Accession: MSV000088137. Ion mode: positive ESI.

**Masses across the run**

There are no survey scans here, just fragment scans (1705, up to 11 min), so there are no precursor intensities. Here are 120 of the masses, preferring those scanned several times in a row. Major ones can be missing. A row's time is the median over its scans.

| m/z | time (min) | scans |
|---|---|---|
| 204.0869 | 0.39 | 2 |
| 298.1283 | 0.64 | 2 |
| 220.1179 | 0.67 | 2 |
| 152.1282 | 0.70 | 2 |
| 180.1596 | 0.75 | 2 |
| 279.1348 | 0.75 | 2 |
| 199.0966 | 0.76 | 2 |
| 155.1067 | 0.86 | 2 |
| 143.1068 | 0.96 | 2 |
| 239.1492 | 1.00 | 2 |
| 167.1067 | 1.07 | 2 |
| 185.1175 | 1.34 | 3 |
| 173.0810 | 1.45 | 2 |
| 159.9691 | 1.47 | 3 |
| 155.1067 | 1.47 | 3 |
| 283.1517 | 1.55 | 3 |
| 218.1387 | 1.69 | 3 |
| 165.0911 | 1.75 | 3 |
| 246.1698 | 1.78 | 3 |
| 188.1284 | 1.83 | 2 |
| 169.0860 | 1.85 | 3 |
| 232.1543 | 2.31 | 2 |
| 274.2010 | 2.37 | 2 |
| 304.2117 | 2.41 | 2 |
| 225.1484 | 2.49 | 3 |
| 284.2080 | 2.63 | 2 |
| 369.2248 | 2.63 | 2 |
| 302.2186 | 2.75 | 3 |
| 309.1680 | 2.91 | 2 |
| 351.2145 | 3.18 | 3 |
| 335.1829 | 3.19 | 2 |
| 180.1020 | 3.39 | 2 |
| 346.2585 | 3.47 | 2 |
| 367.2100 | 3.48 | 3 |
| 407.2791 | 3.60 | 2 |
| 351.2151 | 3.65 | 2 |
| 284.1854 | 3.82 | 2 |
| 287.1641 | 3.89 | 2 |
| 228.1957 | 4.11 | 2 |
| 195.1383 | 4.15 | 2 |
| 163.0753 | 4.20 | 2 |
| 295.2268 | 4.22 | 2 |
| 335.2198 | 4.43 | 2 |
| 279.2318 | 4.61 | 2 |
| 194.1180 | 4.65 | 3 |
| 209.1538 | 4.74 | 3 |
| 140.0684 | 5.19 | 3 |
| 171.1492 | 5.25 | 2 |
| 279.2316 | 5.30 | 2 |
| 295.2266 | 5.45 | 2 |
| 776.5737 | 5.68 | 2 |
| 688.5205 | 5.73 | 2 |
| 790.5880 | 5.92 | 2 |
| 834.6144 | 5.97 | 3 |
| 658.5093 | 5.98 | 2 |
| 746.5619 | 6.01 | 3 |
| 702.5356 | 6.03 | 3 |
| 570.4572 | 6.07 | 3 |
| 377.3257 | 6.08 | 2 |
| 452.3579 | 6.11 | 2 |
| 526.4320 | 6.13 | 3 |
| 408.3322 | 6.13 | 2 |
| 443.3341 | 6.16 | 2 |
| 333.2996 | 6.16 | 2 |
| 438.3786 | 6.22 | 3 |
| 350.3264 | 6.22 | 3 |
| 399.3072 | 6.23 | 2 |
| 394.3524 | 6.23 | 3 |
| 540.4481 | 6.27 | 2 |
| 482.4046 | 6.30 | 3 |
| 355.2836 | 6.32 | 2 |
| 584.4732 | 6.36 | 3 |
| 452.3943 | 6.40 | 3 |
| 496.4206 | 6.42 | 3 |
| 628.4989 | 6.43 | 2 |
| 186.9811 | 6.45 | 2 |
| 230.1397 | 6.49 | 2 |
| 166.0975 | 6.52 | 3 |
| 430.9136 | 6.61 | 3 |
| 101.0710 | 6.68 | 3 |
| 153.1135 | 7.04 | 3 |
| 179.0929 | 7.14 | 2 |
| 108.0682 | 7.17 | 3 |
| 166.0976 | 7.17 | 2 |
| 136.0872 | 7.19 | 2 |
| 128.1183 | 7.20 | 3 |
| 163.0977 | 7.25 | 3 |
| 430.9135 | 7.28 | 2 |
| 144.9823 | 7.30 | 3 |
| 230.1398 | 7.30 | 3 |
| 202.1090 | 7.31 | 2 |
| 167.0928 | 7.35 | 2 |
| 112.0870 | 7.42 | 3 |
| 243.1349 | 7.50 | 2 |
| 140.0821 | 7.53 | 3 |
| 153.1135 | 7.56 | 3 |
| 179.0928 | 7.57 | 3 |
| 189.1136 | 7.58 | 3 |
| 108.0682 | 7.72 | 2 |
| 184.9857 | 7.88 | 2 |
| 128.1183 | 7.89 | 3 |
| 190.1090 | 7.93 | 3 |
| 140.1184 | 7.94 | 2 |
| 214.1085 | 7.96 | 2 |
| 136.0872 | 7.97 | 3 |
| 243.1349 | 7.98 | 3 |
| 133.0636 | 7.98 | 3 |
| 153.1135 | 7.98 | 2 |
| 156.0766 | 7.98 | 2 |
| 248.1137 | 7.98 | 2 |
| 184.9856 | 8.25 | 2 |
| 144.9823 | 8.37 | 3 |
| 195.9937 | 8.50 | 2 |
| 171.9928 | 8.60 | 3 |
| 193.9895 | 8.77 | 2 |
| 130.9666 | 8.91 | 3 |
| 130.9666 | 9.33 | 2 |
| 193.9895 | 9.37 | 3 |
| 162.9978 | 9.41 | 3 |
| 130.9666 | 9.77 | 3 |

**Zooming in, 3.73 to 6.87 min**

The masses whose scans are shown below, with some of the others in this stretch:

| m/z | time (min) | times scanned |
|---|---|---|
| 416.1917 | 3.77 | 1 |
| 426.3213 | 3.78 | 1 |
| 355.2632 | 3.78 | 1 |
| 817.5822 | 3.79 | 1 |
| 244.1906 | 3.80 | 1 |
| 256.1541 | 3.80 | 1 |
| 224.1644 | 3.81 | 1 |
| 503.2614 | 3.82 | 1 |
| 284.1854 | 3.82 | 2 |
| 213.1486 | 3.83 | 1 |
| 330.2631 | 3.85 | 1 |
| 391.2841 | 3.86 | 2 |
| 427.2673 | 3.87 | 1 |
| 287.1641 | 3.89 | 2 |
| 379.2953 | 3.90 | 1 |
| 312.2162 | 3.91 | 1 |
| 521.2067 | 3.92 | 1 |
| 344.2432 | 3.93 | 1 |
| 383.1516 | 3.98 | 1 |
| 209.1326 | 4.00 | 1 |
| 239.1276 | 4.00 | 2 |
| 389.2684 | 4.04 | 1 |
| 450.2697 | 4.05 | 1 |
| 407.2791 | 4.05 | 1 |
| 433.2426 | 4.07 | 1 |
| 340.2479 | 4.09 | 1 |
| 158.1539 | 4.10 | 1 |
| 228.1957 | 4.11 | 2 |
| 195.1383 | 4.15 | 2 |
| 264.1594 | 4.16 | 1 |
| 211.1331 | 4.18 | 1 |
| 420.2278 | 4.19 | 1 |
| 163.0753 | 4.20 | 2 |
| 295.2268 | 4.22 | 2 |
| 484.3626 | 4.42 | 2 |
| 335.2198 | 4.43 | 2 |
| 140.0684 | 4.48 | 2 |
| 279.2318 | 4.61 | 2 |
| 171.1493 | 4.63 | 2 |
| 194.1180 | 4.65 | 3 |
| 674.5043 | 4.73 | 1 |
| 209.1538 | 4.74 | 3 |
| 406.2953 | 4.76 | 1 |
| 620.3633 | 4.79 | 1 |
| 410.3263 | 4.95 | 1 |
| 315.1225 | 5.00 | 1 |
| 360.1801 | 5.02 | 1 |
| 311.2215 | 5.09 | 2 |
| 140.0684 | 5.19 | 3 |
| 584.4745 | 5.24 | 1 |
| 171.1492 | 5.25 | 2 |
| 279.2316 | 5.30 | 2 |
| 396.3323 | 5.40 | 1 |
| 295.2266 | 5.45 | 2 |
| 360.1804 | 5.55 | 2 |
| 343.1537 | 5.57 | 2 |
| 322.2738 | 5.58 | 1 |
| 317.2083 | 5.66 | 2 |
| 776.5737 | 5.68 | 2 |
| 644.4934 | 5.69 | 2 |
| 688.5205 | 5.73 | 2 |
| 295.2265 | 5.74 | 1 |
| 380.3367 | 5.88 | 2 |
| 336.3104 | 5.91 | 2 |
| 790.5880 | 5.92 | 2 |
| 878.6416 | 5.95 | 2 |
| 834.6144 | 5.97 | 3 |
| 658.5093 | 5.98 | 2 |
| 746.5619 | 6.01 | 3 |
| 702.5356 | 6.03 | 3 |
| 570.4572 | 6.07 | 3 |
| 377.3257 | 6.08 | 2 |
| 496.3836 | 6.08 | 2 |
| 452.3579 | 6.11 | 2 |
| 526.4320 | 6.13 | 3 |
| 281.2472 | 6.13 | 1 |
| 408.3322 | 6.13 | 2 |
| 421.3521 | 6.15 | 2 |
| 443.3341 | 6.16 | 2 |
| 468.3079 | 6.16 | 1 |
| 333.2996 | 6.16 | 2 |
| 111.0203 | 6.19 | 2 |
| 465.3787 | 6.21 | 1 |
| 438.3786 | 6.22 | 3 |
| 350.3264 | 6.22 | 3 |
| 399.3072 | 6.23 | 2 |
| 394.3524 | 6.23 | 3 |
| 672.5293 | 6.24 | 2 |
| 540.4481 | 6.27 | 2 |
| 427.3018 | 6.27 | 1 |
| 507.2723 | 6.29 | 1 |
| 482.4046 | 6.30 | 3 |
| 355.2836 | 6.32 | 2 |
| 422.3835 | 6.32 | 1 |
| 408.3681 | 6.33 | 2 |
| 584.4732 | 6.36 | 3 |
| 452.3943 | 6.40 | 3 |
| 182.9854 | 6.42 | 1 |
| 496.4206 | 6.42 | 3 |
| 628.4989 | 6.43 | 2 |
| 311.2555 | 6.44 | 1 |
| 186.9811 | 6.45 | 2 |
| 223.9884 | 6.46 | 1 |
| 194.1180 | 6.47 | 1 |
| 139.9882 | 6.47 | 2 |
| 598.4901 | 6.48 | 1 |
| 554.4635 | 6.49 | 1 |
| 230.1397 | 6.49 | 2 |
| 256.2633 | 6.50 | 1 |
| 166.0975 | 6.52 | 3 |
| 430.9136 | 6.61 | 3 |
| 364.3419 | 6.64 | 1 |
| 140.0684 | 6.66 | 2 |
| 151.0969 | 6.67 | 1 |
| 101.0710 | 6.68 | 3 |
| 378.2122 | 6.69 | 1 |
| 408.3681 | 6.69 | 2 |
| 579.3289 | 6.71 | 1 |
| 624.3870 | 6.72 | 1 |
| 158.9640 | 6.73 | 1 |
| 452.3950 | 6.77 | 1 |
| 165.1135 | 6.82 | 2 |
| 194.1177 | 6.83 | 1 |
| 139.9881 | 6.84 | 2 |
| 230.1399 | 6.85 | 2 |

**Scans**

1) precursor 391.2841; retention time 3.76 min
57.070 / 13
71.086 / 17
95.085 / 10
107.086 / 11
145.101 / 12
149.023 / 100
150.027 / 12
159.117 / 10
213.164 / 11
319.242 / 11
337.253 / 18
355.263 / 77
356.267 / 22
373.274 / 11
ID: Composition C24H39O4+; not identified further. Class: Steroids and steroid derivatives.
Peak assignments: 57.070 = C4H9+; 71.086 = C5H11+; 95.085 = C7H11+; 107.086 = C8H11+; 145.101 = C11H13+; 149.023 = C8H5O3+; 159.117 = C12H15+; 213.164 = C16H21+; 319.242 = C24H31+; 337.253 = C24H33O+ (3 H2O lost); 355.263 = C24H35O2+ (2 H2O lost); 373.274 = C24H37O3+ (H2O lost)

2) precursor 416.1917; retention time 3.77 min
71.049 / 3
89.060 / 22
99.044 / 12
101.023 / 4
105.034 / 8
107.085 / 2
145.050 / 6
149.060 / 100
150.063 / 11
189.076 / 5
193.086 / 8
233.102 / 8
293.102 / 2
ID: Ion C19H30NO9+, likely [M+NH4]+ of C19H26O9; structure open. Class: Benzene and substituted derivatives.
Peak assignments: 89.060 = C4H9O2+; 99.044 = C5H7O2+; 105.034 = C7H5O+; 145.050 = C6H9O4+; 149.060 = C9H9O2+; 189.076 = C8H13O5+; 193.086 = C11H13O3+; 233.102 = C10H17O6+
Candidates for C19H26O9 [M+NH4]+, with the chance of each: O=C(CCC(=O)OCCOCCOC(=O)c1ccccc1)OCCOCCO (in silico): 0.21; other: 0.79

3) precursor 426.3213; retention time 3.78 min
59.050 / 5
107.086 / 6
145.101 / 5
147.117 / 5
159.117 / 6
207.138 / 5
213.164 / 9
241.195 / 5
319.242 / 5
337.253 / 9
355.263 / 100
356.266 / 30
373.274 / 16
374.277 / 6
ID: [M+NH4]+, C24H40O5, C1CC2C3C(O)CC4CC(O)CCC4(C)C3CC(O)C2(C)C1C(C)CCC(=O)O, cholic acid [level 2]. Class: Lipids and lipid-like molecules > Steroids and steroid derivatives.
Peak assignments: 107.086 = C8H11+; 145.101 = C11H13+; 147.117 = C11H15+; 159.117 = C12H15+; 207.138 = C13H19O2+; 213.164 = C16H21+; 337.253 = C24H33O+; 355.263 = C24H35O2+; 373.274 = C24H37O3+ (2 H2O + NH3 lost)

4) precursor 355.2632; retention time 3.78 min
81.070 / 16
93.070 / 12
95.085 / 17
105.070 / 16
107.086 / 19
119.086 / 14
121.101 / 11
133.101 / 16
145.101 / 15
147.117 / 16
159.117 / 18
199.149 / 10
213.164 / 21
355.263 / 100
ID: Composition C24H35O2+; not identified further. Class: Steroids and steroid derivatives.
Peak assignments: 81.070 = C6H9+; 93.070 = C7H9+; 95.085 = C7H11+; 105.070 = C8H9+; 107.086 = C8H11+; 119.086 = C9H11+; 121.101 = C9H13+; 133.101 = C10H13+; 145.101 = C11H13+; 147.117 = C11H15+; 159.117 = C12H15+; 199.149 = C15H19+; 213.164 = C16H21+; 355.263 = precursor

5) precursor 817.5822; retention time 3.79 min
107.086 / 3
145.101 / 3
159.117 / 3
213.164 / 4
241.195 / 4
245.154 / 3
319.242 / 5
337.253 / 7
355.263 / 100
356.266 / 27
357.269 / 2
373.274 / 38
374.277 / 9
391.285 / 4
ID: Comes out with scan 3, and the two masses fit one molecule, C24H40O5, as [M+NH4]+ there and [2M+H]+ here. The ion is then C48H81O10+.
Peak assignments: 241.195 = C18H25+; 319.242 = C24H31+; 337.253 = C24H33O+; 355.263 = C24H35O2+; 373.274 = C24H37O3+

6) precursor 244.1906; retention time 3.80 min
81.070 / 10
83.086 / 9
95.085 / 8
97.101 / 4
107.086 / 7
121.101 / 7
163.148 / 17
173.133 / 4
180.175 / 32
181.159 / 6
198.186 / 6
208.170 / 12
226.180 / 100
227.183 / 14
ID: Ion C13H26NO3+, likely [M+H]+ of C13H25NO3; structure open. Class: Fatty Acyls.
Peak assignments: 81.070 = C6H9+; 83.086 = C6H11+; 95.085 = C7H11+; 97.101 = C7H13+; 107.086 = C8H11+; 121.101 = C9H13+; 163.148 = C12H19+; 173.133 = C13H17+; 180.175 = C12H22N+ (CH2O2 + H2O lost); 181.159 = C12H21O+ (CH5NO2 lost); 198.186 = C12H24NO+ (CH2O2 lost); 208.170 = C13H22NO+ (2 H2O lost); 226.180 = C13H24NO2+ (H2O lost)
Candidates for C13H25NO3 [M+H]+, with the chance of each: 13-amino-13-oxotridecanoic acid, NC(=O)CCCCCCCCCCCC(=O)O (in silico): 0.21; other: 0.79

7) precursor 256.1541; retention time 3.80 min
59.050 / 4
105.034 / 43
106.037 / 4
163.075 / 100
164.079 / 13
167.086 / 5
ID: Composition C13H22NO4+; not identified further. Class: Benzene and substituted derivatives.
Peak assignments: 59.050 = C3H7O+; 105.034 = C7H5O+; 163.075 = C10H11O2+; 167.086 = C13H11+

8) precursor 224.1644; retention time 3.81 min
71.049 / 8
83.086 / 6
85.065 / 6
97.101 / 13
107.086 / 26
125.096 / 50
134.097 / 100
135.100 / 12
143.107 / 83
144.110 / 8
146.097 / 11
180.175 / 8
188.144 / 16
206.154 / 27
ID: Composition C13H22NO2+; not identified further.
Peak assignments: 71.049 = C4H7O+; 83.086 = C6H11+; 85.065 = C5H9O+; 97.101 = C7H13+; 107.086 = C8H11+; 125.096 = C8H13O+ (C5H9NO lost); 134.097 = C9H12N+ (C4H10O2 lost); 143.107 = C8H15O2+ (C5H7N lost); 146.097 = C10H12N+; 180.175 = C12H22N+ (CO2 lost); 188.144 = C13H18N+ (2 H2O lost); 206.154 = C13H20NO+ (H2O lost)

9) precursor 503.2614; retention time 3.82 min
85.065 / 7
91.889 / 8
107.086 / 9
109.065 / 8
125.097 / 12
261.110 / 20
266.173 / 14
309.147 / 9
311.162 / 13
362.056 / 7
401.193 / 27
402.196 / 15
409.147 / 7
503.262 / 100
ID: Ion formula probably C26H40NaO8+.
Peak assignments: 85.065 = C5H9O+; 107.086 = C8H11+; 109.065 = C7H9O+; 125.097 = C8H13O+; 261.110 = C13H18NaO4+; 309.147 = C18H22NaO3+; 311.162 = C18H24NaO3+; 401.193 = C21H30NaO6+; 503.262 = precursor

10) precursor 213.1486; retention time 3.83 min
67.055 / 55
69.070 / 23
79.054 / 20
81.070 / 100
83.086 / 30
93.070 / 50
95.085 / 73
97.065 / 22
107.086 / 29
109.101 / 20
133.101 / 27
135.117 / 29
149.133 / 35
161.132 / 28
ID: Composition C12H21O3+; not identified further.
Peak assignments: 67.055 = C5H7+; 69.070 = C5H9+; 79.054 = C6H7+; 81.070 = C6H9+; 83.086 = C6H11+; 93.070 = C7H9+; 95.085 = C7H11+; 97.065 = C6H9O+; 107.086 = C8H11+; 109.101 = C8H13+; 133.101 = C10H13+; 135.117 = C10H15+ (C2H6O3 lost); 149.133 = C11H17+ (CH2O2 + H2O lost)

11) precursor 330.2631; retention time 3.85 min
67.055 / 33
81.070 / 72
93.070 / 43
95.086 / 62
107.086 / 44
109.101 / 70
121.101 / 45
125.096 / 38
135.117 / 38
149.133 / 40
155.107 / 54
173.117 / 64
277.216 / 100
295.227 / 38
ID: Ion C18H36NO4+, likely [M+NH4]+ of C18H32O4; structure open.
Peak assignments: 67.055 = C5H7+; 81.070 = C6H9+; 93.070 = C7H9+; 95.086 = C7H11+; 107.086 = C8H11+; 109.101 = C8H13+; 121.101 = C9H13+; 125.096 = C8H13O+; 135.117 = C10H15+; 149.133 = C11H17+; 155.107 = C9H15O2+; 173.117 = C9H17O3+; 277.216 = C18H29O2+ (2 H2O + NH3 lost); 295.227 = C18H31O3+ (H2O + NH3 lost)

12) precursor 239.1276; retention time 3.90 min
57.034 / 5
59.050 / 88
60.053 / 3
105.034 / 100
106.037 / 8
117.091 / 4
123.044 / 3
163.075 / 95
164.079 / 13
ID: Ion C13H19O4+, likely [M+H]+ of C13H18O4; structure open. Class: Benzene and substituted derivatives.
Peak assignments: 57.034 = C3H5O+; 59.050 = C3H7O+; 105.034 = C7H5O+; 117.091 = C6H13O2+; 163.075 = C10H11O2+ (C3H8O2 lost)
Candidates for C13H18O4 [M+H]+, with the chance of each: 1-(1-hydroxypropan-2-yloxy)propan-2-yl benzoate, CC(CO)OCC(C)OC(=O)c1ccccc1: 0.05; 3-(3-hydroxypropoxy)propyl benzoate, O=C(OCCCOCCCO)c1ccccc1: 0.04; 1-(2-hydroxypropoxy)propan-2-yl benzoate, CC(O)COCC(C)OC(=O)c1ccccc1: 0.03; other: 0.88

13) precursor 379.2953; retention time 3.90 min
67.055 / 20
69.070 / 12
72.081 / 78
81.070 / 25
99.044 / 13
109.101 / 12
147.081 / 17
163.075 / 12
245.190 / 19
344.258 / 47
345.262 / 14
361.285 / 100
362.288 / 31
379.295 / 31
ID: Ion C22H39N2O3+, likely [M+H]+ of C22H38N2O3; structure open.
Peak assignments: 67.055 = C5H7+; 69.070 = C5H9+; 72.081 = C4H10N+; 81.070 = C6H9+; 99.044 = C5H7O2+; 109.101 = C8H13+; 147.081 = C10H11O+; 163.075 = C10H11O2+; 245.190 = C17H25O+; 344.258 = C22H34NO2+ (H2O + NH3 lost); 361.285 = C22H37N2O2+ (H2O lost); 379.295 = precursor

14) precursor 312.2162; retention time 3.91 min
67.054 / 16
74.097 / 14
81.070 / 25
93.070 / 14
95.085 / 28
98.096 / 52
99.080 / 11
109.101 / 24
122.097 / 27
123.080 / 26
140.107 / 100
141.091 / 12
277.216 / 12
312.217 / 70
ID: Composition C17H30NO4+; not identified further.
Peak assignments: 67.054 = C5H7+; 74.097 = C4H12N+; 81.070 = C6H9+; 93.070 = C7H9+; 95.085 = C7H11+; 98.096 = C6H12N+; 99.080 = C6H11O+; 109.101 = C8H13+; 122.097 = C8H12N+; 123.080 = C8H11O+; 140.107 = C8H14NO+; 141.091 = C8H13O2+; 312.217 = precursor

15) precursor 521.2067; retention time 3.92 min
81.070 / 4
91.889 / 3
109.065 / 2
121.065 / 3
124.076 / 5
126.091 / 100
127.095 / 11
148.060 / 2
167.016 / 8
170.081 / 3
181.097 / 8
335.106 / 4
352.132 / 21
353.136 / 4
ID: [M+H]+ of C24H32N4O7S, probably CCC1=C(C)CN(C(=O)NCCc2ccc(S(=O)(=O)NC(=O)NC3CCC(C(=O)O)CC3)cc2)C1=O.
Peak assignments: 124.076 = C7H10NO+ (piece *N1CC(C)=C(CC)C1=O); 126.091 = C7H12NO+ (piece *N1CC(C)=C(CC)C1=O); 167.016 = C8H7O2S+; 181.097 = C9H13N2O2+ (piece *CNC(=O)N1CC(C)=C(CC)C1=O); 352.132 = C16H22N3O4S+ (piece *NS(=O)(=O)c1ccc(CCNC(=O)N2CC(C)=C(CC)C2=O)cc1)
Candidates for C24H32N4O7S [M+H]+, with the chance of each: CCC1=C(C)CN(C(=O)NCCc2ccc(S(=O)(=O)NC(=O)NC3CCC(C(=O)O)CC3)cc2)C1=O: 0.72; other: 0.28

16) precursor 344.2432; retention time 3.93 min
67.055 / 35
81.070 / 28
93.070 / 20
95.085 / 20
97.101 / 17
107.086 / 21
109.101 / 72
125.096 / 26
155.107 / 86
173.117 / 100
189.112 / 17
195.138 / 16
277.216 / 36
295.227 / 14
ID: Ion formula probably C18H34NO5+.
Peak assignments: 67.055 = C5H7+; 81.070 = C6H9+; 93.070 = C7H9+; 95.085 = C7H11+; 97.101 = C7H13+; 107.086 = C8H11+; 109.101 = C8H13+; 125.096 = C8H13O+; 155.107 = C9H15O2+; 173.117 = C9H17O3+; 189.112 = C9H17O4+; 195.138 = C12H19O2+

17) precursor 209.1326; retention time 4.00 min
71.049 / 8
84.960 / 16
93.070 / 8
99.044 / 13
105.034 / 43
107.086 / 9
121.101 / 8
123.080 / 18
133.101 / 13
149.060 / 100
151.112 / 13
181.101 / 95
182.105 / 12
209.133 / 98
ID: Ion formula probably C16H17+. May be an in-source fragment. Much of the strong signal is not assigned to this ion.

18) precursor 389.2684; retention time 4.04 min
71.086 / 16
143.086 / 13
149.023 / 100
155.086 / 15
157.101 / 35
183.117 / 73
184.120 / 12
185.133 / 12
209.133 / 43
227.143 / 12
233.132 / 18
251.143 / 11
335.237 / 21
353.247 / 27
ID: Composition C24H37O4+; not identified further.
Peak assignments: 71.086 = C5H11+; 143.086 = C11H11+; 149.023 = C8H5O3+; 155.086 = C12H11+; 157.101 = C12H13+; 183.117 = C14H15+; 185.133 = C14H17+; 209.133 = C16H17+; 227.143 = C16H19O+; 335.237 = C24H31O+ (3 H2O lost); 353.247 = C24H33O2+ (2 H2O lost)

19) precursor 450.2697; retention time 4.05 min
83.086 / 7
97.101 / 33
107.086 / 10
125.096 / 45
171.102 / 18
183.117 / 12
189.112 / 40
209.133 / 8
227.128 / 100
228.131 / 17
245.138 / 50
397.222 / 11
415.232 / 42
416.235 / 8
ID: Ion formula probably C21H40NO9+.
Peak assignments: 83.086 = C6H11+; 97.101 = C7H13+; 107.086 = C8H11+; 125.096 = C8H13O+; 171.102 = C9H15O3+; 183.117 = C14H15+; 189.112 = C9H17O4+; 209.133 = C16H17+; 227.128 = C12H19O4+; 245.138 = C12H21O5+; 397.222 = C21H33O7+ (2 H2O + NH3 lost); 415.232 = C21H35O8+ (H2O + NH3 lost)

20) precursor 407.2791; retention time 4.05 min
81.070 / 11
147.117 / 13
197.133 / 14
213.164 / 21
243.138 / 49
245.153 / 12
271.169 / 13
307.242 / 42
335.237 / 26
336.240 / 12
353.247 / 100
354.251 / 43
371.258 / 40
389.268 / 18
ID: [M+H]+ of C24H38O5, probably 3-alpha-7-beta-12-keto, CC(CCC(=O)O)C1CCC2C3C(O)CC4CC(O)CCC4(C)C3CC(=O)C12C. Class: Steroids and steroid derivatives.
Peak assignments: 81.070 = C6H9+; 147.117 = C11H15+; 197.133 = C15H17+; 213.164 = C16H21+; 245.153 = C16H21O2+; 307.242 = C23H31+; 335.237 = C24H31O+; 353.247 = C24H33O2+ (3 H2O lost); 371.258 = C24H35O3+ (2 H2O lost); 389.268 = C24H37O4+ (H2O lost)
Candidates for C24H38O5 [M+H]+, with the chance of each: 3-alpha-7-beta-12-keto, CC(CCC(=O)O)C1CCC2C3C(O)CC4CC(O)CCC4(C)C3CC(=O)C12C: 0.73; other: 0.27

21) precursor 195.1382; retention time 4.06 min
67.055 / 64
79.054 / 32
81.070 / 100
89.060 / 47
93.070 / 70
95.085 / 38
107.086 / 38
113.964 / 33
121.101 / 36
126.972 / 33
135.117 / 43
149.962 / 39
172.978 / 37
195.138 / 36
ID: Composition C12H19O2+; not identified further.
Peak assignments: 67.055 = C5H7+; 79.054 = C6H7+; 81.070 = C6H9+; 93.070 = C7H9+; 95.085 = C7H11+; 107.086 = C8H11+ (C4H8O2 lost); 121.101 = C9H13+ (C3H6O2 lost); 135.117 = C10H15+ (C2H4O2 lost); 195.138 = precursor

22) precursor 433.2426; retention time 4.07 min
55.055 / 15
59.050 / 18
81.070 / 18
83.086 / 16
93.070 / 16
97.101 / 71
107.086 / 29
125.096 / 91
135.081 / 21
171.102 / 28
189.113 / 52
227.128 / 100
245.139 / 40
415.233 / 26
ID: Ion formula probably C21H37O9+.
Peak assignments: 55.055 = C4H7+; 59.050 = C3H7O+; 81.070 = C6H9+; 83.086 = C6H11+; 93.070 = C7H9+; 97.101 = C7H13+; 107.086 = C8H11+; 125.096 = C8H13O+; 135.081 = C9H11O+; 171.102 = C9H15O3+; 189.113 = C9H17O4+; 227.128 = C12H19O4+; 245.139 = C12H21O5+; 415.233 = C21H35O8+ (H2O lost)

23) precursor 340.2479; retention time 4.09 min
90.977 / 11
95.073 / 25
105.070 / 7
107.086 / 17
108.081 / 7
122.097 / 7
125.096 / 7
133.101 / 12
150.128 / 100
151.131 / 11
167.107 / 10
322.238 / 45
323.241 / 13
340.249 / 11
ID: Ion C19H34NO4+, likely [M+H]+ of C19H33NO4; structure open.
Peak assignments: 105.070 = C8H9+; 107.086 = C8H11+; 108.081 = C7H10N+; 122.097 = C8H12N+; 125.096 = C8H13O+; 133.101 = C10H13+; 150.128 = C10H16N+; 167.107 = C10H15O2+; 322.238 = C19H32NO3+ (H2O lost); 340.249 = precursor

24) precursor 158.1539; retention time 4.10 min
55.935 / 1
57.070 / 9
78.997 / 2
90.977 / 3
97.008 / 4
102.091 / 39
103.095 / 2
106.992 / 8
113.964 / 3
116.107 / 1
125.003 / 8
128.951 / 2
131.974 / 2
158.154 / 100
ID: Composition C9H20NO+; not identified further.
Peak assignments: 57.070 = C4H9+; 102.091 = C5H12NO+ (C4H8 lost); 158.154 = precursor

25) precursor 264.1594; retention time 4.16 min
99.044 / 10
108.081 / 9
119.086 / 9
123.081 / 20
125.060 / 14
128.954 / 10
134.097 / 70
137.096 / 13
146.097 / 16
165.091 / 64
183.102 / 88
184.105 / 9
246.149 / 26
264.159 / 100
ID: Composition C15H22NO3+; not identified further.
Peak assignments: 99.044 = C5H7O2+; 108.081 = C7H10N+; 119.086 = C9H11+; 123.081 = C8H11O+; 125.060 = C7H9O2+; 134.097 = C9H12N+; 137.096 = C9H13O+; 146.097 = C10H12N+; 165.091 = C10H13O2+ (C5H9NO lost); 183.102 = C10H15O3+ (C5H7N lost); 246.149 = C15H20NO2+ (H2O lost); 264.159 = precursor

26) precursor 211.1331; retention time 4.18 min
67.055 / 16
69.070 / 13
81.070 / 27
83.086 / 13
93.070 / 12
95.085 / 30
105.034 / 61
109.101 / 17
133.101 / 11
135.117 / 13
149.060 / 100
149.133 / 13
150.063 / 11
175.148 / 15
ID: Composition C12H19O3+; not identified further.
Peak assignments: 67.055 = C5H7+; 69.070 = C5H9+; 81.070 = C6H9+; 83.086 = C6H11+; 93.070 = C7H9+; 95.085 = C7H11+; 105.034 = C7H5O+; 109.101 = C8H13+; 133.101 = C10H13+ (C2H6O3 lost); 135.117 = C10H15+ (C2H4O3 lost); 149.060 = C9H9O2+; 149.133 = C11H17+ (CH2O3 lost)

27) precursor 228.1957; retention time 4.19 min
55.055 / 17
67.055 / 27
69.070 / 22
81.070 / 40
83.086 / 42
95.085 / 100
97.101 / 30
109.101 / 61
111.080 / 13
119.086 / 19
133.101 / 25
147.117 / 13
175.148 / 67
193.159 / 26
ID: Composition C13H26NO2+; not identified further. Class: Fatty Acyls.
Peak assignments: 55.055 = C4H7+; 67.055 = C5H7+; 69.070 = C5H9+; 81.070 = C6H9+; 83.086 = C6H11+; 95.085 = C7H11+; 97.101 = C7H13+; 109.101 = C8H13+; 111.080 = C7H11O+; 119.086 = C9H11+; 133.101 = C10H13+; 147.117 = C11H15+; 175.148 = C13H19+ (2 H2O + NH3 lost); 193.159 = C13H21O+ (H2O + NH3 lost)

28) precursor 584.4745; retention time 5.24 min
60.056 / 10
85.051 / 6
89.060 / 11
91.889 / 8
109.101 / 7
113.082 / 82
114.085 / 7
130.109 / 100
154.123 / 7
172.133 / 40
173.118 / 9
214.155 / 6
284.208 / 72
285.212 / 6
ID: Low-mass fragments fit 173.118 C9H17O3+, 172.133 C9H18NO2+, 154.123 C9H16NO+, 113.082 C4H9N4+, 109.101 C8H13+, 89.060 C4H9O2+. Tentative formulas, best first: C31H62N5O5+ 0.08. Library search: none.

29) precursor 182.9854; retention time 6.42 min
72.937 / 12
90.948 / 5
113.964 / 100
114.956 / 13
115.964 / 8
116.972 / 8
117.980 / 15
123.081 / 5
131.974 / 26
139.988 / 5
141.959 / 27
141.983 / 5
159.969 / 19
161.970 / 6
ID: Likely inorganic or metal-containing ion.

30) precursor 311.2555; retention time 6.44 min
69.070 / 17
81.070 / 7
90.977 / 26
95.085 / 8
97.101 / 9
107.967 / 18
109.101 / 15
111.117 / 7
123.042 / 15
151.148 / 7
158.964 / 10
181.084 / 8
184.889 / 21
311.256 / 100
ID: Composition C17H36NaO3+; not identified further. This ion alone may not settle the call.

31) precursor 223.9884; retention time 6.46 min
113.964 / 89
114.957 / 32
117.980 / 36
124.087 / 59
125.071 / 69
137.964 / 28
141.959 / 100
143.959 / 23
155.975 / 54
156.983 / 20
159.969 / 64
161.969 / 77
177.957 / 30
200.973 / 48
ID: Likely inorganic or metal-containing ion.

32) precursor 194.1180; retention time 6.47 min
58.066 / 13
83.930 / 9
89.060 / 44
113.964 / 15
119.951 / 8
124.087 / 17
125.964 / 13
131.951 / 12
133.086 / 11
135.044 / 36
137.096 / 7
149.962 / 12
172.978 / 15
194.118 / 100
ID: Composition C11H16NO2+; not identified further. This scan alone may not settle the call.

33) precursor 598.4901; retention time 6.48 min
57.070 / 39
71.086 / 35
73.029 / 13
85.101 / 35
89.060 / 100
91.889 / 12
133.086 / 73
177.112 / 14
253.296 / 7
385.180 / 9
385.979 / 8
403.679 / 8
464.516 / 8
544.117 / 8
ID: Tentatively CCCCCCCCCCCCCCCOCCOCCOCCOCCOCCOCCOCCOCCO or a related isomer (C31H64O9, [M+NH4]+). Class: Organooxygen compounds.
Peak assignments: 57.070 = C4H9+; 71.086 = C5H11+; 73.029 = C3H5O2+; 85.101 = C6H13+

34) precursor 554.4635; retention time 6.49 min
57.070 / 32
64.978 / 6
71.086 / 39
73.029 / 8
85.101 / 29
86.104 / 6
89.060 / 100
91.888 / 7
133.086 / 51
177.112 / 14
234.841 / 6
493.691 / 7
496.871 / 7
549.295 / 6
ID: Tentatively CCCCCCCCCCCCCCCOCCOCCOCCOCCOCCOCCOCCO or a related isomer (C29H60O8, [M+NH4]+). Class: Organooxygen compounds.
Peak assignments: 57.070 = C4H9+; 71.086 = C5H11+; 73.029 = C3H5O2+; 85.101 = C6H13+

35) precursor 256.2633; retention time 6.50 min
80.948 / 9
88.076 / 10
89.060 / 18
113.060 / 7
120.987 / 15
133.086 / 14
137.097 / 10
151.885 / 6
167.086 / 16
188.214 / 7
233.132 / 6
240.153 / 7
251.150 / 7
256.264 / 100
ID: Composition C16H34NO+; not identified further. This scan alone may not settle the call.

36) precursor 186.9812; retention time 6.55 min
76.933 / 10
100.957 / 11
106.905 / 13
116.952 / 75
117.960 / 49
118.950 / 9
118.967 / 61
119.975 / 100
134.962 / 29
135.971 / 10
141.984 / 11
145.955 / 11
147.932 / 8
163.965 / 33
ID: Likely inorganic or metal-containing ion.

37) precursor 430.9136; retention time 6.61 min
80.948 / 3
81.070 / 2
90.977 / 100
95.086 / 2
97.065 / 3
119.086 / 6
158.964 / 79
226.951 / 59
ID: Likely salt cluster ion.

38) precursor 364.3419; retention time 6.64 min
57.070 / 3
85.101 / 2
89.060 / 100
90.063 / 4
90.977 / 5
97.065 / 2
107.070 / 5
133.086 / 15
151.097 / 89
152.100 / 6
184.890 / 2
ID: Tentatively 2-[2-(2-tetradecoxyethoxy)ethoxy]ethanol, CCCCCCCCCCCCCCOCCOCCOCCO or a related isomer (C20H42O4, [M+NH4]+). Class: Organooxygen compounds.
Peak assignments: 107.070 = C4H11O3+; 151.097 = C6H15O4+

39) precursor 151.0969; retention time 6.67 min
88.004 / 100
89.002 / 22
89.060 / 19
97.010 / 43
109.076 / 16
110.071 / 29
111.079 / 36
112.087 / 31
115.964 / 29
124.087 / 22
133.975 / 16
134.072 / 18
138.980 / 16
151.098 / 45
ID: Composition C6H15O4+; not identified further. This scan alone may not settle the call. Much of the strong signal is not assigned to this ion.

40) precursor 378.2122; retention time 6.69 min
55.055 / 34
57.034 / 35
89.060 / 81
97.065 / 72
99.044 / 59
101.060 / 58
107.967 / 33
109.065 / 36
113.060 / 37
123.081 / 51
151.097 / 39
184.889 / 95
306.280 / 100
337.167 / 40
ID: Ion formula probably C17H32NO8+. The call may need more than this one scan.
Peak assignments: 55.055 = C4H7+; 57.034 = C3H5O+; 89.060 = C4H9O2+; 97.065 = C6H9O+; 99.044 = C5H7O2+; 101.060 = C5H9O2+; 109.065 = C7H9O+; 113.060 = C6H9O2+; 123.081 = C8H11O+; 151.097 = C6H15O4+

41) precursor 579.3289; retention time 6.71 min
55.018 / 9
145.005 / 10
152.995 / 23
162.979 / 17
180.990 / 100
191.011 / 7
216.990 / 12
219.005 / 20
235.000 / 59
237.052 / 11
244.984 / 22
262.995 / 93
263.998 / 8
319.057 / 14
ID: Ion C28H52O10P+, likely [M+H]+ of C28H51O10P; structure open.
Peak assignments: 55.018 = C3H3O+; 145.005 = C5H6O3P+; 152.995 = C3H6O5P+; 162.979 = C4H4O5P+; 180.990 = C4H6O6P+; 191.011 = C6H8O5P+; 216.990 = C7H6O6P+; 219.005 = C7H8O6P+; 235.000 = C7H8O7P+; 237.052 = C8H14O6P+; 244.984 = C8H6O7P+; 262.995 = C8H8O8P+
Candidates for C28H51O10P [M+H]+, with the chance of each: CCCCOC(=O)CC(C(=O)OCCCC)P(=O)(OCCCC)C(CC(=O)OCCCC)C(=O)OCCCC (in silico): 0.18; other: 0.82

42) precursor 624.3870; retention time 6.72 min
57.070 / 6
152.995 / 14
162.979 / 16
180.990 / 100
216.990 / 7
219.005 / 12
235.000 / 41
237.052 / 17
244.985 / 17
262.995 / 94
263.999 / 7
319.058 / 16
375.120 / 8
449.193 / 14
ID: Ion formula probably C30H59NO10P+.
Peak assignments: 57.070 = C4H9+; 152.995 = C3H6O5P+; 162.979 = C4H4O5P+; 180.990 = C4H6O6P+; 216.990 = C7H6O6P+; 219.005 = C7H8O6P+; 235.000 = C7H8O7P+; 237.052 = C8H14O6P+; 244.985 = C8H6O7P+; 262.995 = C8H8O8P+; 319.058 = C12H16O8P+

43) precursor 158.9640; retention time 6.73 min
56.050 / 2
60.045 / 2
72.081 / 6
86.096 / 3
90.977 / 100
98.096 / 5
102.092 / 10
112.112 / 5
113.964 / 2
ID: Likely salt cluster ion. This scan alone may not settle the call.

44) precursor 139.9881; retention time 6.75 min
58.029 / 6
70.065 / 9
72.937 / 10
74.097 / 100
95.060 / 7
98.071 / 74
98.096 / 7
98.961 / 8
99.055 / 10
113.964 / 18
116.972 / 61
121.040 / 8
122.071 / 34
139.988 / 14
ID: No confident formula. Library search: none.

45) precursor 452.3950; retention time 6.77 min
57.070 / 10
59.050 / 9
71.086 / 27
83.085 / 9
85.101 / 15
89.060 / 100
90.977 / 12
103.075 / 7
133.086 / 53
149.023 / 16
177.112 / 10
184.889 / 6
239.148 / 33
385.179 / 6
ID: Tentatively CCCCCCCCCCCCCCOCCOCCOCCOCCOCCO or a related isomer (C24H50O6, [M+NH4]+). Class: Organooxygen compounds.
Peak assignments: 57.070 = C4H9+; 59.050 = C3H7O+; 71.086 = C5H11+; 83.085 = C6H11+; 85.101 = C6H13+; 103.075 = C5H11O2+; 239.148 = C10H23O6+

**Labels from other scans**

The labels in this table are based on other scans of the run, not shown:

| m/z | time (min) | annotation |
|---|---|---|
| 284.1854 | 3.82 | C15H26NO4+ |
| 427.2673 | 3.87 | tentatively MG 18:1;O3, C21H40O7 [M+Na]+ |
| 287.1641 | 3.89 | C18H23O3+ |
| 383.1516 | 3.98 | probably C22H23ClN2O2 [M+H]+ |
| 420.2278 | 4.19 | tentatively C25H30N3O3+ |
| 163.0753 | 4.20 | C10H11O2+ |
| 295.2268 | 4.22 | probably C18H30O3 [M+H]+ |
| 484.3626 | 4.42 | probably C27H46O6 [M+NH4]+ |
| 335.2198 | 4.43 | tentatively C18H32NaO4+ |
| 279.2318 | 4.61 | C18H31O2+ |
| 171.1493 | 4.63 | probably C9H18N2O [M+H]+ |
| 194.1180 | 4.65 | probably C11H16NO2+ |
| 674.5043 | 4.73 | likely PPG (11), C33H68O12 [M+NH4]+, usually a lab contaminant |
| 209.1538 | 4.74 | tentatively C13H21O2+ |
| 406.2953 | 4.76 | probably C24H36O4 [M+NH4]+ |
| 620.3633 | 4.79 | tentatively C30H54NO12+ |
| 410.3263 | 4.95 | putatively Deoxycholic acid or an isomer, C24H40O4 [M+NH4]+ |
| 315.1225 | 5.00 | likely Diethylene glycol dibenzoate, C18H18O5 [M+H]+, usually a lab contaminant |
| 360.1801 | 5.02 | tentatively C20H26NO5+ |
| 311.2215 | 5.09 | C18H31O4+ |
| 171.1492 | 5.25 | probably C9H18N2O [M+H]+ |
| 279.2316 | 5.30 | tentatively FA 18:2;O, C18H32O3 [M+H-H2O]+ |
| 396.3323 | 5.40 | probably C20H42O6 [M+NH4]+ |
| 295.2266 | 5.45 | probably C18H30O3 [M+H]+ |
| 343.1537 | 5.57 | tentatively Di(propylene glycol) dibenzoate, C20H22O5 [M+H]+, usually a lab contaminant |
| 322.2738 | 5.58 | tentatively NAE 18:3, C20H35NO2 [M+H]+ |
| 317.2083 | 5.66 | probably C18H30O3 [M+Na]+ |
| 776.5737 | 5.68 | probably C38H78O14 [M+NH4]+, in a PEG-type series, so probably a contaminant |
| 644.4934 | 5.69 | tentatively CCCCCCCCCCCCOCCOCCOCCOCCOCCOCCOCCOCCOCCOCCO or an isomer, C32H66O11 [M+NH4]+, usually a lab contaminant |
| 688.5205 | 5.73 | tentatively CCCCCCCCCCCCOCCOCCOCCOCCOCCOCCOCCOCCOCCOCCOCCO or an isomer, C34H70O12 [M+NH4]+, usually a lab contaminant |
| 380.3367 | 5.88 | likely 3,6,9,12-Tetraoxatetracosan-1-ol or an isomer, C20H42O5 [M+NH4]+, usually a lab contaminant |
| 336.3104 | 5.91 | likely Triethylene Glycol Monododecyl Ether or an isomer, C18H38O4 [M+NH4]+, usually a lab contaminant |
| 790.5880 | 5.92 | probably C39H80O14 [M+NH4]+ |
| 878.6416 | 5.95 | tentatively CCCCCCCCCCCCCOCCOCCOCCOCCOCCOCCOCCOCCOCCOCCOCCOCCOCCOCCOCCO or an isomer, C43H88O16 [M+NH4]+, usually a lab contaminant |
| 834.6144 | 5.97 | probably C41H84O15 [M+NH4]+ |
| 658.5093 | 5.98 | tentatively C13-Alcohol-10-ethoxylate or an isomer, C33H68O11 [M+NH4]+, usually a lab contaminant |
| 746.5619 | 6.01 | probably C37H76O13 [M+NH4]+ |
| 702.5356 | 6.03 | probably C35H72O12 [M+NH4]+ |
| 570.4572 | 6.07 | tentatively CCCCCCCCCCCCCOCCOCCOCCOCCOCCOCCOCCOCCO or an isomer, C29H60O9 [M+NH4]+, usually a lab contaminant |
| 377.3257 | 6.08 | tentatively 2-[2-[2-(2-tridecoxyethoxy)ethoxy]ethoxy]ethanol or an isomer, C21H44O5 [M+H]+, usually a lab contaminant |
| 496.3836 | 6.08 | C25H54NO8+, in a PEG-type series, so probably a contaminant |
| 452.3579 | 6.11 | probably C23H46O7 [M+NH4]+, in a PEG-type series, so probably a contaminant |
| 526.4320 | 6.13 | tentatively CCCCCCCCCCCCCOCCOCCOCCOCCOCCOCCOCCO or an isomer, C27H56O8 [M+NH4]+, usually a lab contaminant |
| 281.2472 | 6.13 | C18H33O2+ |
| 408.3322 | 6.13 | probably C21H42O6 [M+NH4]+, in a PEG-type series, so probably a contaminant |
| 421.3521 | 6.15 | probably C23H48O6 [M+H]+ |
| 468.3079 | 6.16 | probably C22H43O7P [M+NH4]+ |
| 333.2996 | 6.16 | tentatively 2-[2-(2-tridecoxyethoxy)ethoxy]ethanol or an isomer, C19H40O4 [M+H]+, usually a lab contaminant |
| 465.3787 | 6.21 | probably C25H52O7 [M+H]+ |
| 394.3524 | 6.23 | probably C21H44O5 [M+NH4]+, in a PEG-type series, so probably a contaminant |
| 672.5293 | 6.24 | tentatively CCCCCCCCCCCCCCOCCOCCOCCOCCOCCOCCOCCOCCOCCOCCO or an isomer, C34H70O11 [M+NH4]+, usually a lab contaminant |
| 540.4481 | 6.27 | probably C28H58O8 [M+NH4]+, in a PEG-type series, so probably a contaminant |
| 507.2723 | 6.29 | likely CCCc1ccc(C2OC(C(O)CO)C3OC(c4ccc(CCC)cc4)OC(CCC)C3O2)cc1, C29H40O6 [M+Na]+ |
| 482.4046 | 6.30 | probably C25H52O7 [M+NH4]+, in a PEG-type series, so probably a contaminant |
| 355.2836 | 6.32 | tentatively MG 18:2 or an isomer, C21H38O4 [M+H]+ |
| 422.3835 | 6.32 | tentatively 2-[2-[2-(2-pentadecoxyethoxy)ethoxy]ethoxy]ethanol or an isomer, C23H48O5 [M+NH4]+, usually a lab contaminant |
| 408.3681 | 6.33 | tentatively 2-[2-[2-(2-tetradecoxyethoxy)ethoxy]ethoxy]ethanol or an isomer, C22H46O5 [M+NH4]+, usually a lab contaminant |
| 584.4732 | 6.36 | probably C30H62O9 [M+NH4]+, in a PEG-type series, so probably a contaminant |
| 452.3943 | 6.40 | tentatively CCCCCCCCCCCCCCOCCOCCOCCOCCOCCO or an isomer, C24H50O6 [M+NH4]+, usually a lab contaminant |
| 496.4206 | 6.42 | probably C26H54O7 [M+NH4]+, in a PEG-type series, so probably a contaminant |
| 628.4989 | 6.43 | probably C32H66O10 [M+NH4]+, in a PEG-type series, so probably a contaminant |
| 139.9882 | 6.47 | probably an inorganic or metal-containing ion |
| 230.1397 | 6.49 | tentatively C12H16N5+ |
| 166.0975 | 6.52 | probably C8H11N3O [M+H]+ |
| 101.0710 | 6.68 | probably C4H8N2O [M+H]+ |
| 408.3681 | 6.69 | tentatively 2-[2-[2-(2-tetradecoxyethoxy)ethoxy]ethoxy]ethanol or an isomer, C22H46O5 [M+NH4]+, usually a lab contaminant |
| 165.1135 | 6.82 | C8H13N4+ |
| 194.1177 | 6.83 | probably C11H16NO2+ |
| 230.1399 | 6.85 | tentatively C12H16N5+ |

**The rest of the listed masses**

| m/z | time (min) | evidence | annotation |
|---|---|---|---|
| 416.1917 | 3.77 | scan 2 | probably C19H26O9 [M+NH4]+ |
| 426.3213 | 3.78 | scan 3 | putatively cholic acid, C24H40O5 [M+NH4]+ |
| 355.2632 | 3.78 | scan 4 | C24H35O2+ |
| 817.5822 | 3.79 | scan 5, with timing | probably [2M+H]+ of the molecule that gives 426.3213 (putatively cholic acid) |
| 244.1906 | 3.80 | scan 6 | probably C13H25NO3 [M+H]+ |
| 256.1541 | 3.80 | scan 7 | C13H22NO4+ |
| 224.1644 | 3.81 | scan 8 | C13H22NO2+ |
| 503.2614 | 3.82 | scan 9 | tentatively C26H40NaO8+ |
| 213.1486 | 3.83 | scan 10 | C12H21O3+ |
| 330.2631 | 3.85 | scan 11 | probably C18H32O4 [M+NH4]+ |
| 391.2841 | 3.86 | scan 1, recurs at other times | C24H39O4+ (perhaps background, or a peak's tail) |
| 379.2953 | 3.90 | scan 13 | probably C22H38N2O3 [M+H]+ |
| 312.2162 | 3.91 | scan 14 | C17H30NO4+ |
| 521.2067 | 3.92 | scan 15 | likely CCC1=C(C)CN(C(=O)NCCc2ccc(S(=O)(=O)NC(=O)NC3CCC(C(=O)O)CC3)cc2)C1=O, C24H32N4O7S [M+H]+ |
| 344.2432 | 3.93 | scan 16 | tentatively C18H34NO5+ |
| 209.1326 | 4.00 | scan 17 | tentatively C16H17+ (the spectrum may be mixed) |
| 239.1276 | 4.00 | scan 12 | probably C13H18O4 [M+H]+ |
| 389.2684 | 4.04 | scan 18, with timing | probably [M+H-H2O]+ of the molecule that gives 407.2791 (likely 3-alpha-7-beta-12-keto) |
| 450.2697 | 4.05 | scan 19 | tentatively C21H40NO9+ |
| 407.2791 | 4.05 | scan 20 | likely 3-alpha-7-beta-12-keto, C24H38O5 [M+H]+ |
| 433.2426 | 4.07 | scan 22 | tentatively C21H37O9+ |
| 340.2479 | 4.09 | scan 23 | probably C19H33NO4 [M+H]+ |
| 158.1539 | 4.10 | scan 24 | C9H20NO+ |
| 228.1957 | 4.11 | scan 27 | C13H26NO2+ |
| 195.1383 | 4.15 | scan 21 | C12H19O2+ |
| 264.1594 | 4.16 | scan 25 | C15H22NO3+ |
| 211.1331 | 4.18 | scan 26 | C12H19O3+ |
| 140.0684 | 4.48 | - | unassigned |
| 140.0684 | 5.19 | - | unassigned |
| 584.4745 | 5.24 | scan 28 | unassigned |
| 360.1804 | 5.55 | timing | probably [M+NH4]+ of the molecule that gives 343.1537 (tentatively Di(propylene glycol) dibenzoate), usually a lab contaminant |
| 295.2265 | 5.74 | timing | probably [M+H]+ of the molecule that gives 317.2083 (C18H30O3) |
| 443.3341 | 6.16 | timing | probably [M+Na]+ of the molecule that gives 421.3521 (C23H48O6) |
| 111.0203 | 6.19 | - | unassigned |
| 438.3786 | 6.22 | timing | probably [M+NH4]+ of the molecule that gives 421.3521 (C23H48O6) |
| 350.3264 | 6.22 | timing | probably [M+NH4]+ of the molecule that gives 333.2996 (tentatively 2-[2-(2-tridecoxyethoxy)ethoxy]ethanol or an isomer), usually a lab contaminant |
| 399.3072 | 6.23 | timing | probably [M+Na]+ of the molecule that gives 394.3524 (C21H44O5), in a PEG-type series, so probably a contaminant |
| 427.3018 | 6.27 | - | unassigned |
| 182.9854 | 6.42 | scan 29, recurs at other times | probably an inorganic or metal-containing ion (perhaps background, or a peak's tail) |
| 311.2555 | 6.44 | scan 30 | probably C17H36NaO3+ |
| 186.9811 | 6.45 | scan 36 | probably an inorganic or metal-containing ion |
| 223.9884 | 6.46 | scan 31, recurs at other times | probably an inorganic or metal-containing ion (perhaps background, or a peak's tail) |
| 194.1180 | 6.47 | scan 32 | probably C11H16NO2+ |
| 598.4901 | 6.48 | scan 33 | tentatively CCCCCCCCCCCCCCCOCCOCCOCCOCCOCCOCCOCCOCCO or an isomer, C31H64O9 [M+NH4]+, usually a lab contaminant |
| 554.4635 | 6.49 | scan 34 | tentatively CCCCCCCCCCCCCCCOCCOCCOCCOCCOCCOCCOCCO or an isomer, C29H60O8 [M+NH4]+, usually a lab contaminant |
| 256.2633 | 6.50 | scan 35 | probably C16H34NO+ |
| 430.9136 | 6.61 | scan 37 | probably a salt cluster ion |
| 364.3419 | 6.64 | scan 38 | tentatively 2-[2-(2-tetradecoxyethoxy)ethoxy]ethanol or an isomer, C20H42O4 [M+NH4]+, usually a lab contaminant |
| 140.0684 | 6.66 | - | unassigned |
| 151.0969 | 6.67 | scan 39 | probably C6H15O4+ (the spectrum may be mixed) |
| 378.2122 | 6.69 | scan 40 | tentatively C17H32NO8+ |
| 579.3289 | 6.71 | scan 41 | probably C28H51O10P [M+H]+ |
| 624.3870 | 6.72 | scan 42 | tentatively C30H59NO10P+ |
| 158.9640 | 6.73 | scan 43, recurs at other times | probably a salt cluster ion (perhaps background, or a peak's tail) |
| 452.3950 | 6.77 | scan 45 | tentatively CCCCCCCCCCCCCCOCCOCCOCCOCCOCCO or an isomer, C24H50O6 [M+NH4]+, usually a lab contaminant |
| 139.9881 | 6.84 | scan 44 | unassigned |

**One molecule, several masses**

- At 3.78 min, 2 masses probably come from one molecule, putatively cholic acid (C24H40O5): 426.3213 [M+NH4]+ and 817.5822 [2M+H]+.
- At 4.05 min, 2 masses probably come from one molecule, likely 3-alpha-7-beta-12-keto (C24H38O5): 407.2791 [M+H]+ and 389.2684 [M+H-H2O]+.
- At 5.57 min, 2 masses probably come from one molecule, tentatively Di(propylene glycol) dibenzoate (C20H22O5), usually a lab contaminant: 343.1537 [M+H]+ and 360.1804 [M+NH4]+.
- At 5.66 min, 2 masses probably come from one molecule, C18H30O3: 317.2083 [M+Na]+ and 295.2265 [M+H]+.
- At 6.15 min, 3 masses probably come from one molecule, C23H48O6: 421.3521 [M+H]+, 443.3341 [M+Na]+ and 438.3786 [M+NH4]+.
- At 6.16 min, 2 masses probably come from one molecule, tentatively 2-[2-(2-tridecoxyethoxy)ethoxy]ethanol or an isomer (C19H40O4), usually a lab contaminant: 333.2996 [M+H]+ and 350.3264 [M+NH4]+.
- At 6.23 min, 2 masses probably come from one molecule, C21H44O5, in a PEG-type series, so probably a contaminant: 394.3524 [M+NH4]+ and 399.3072 [M+Na]+.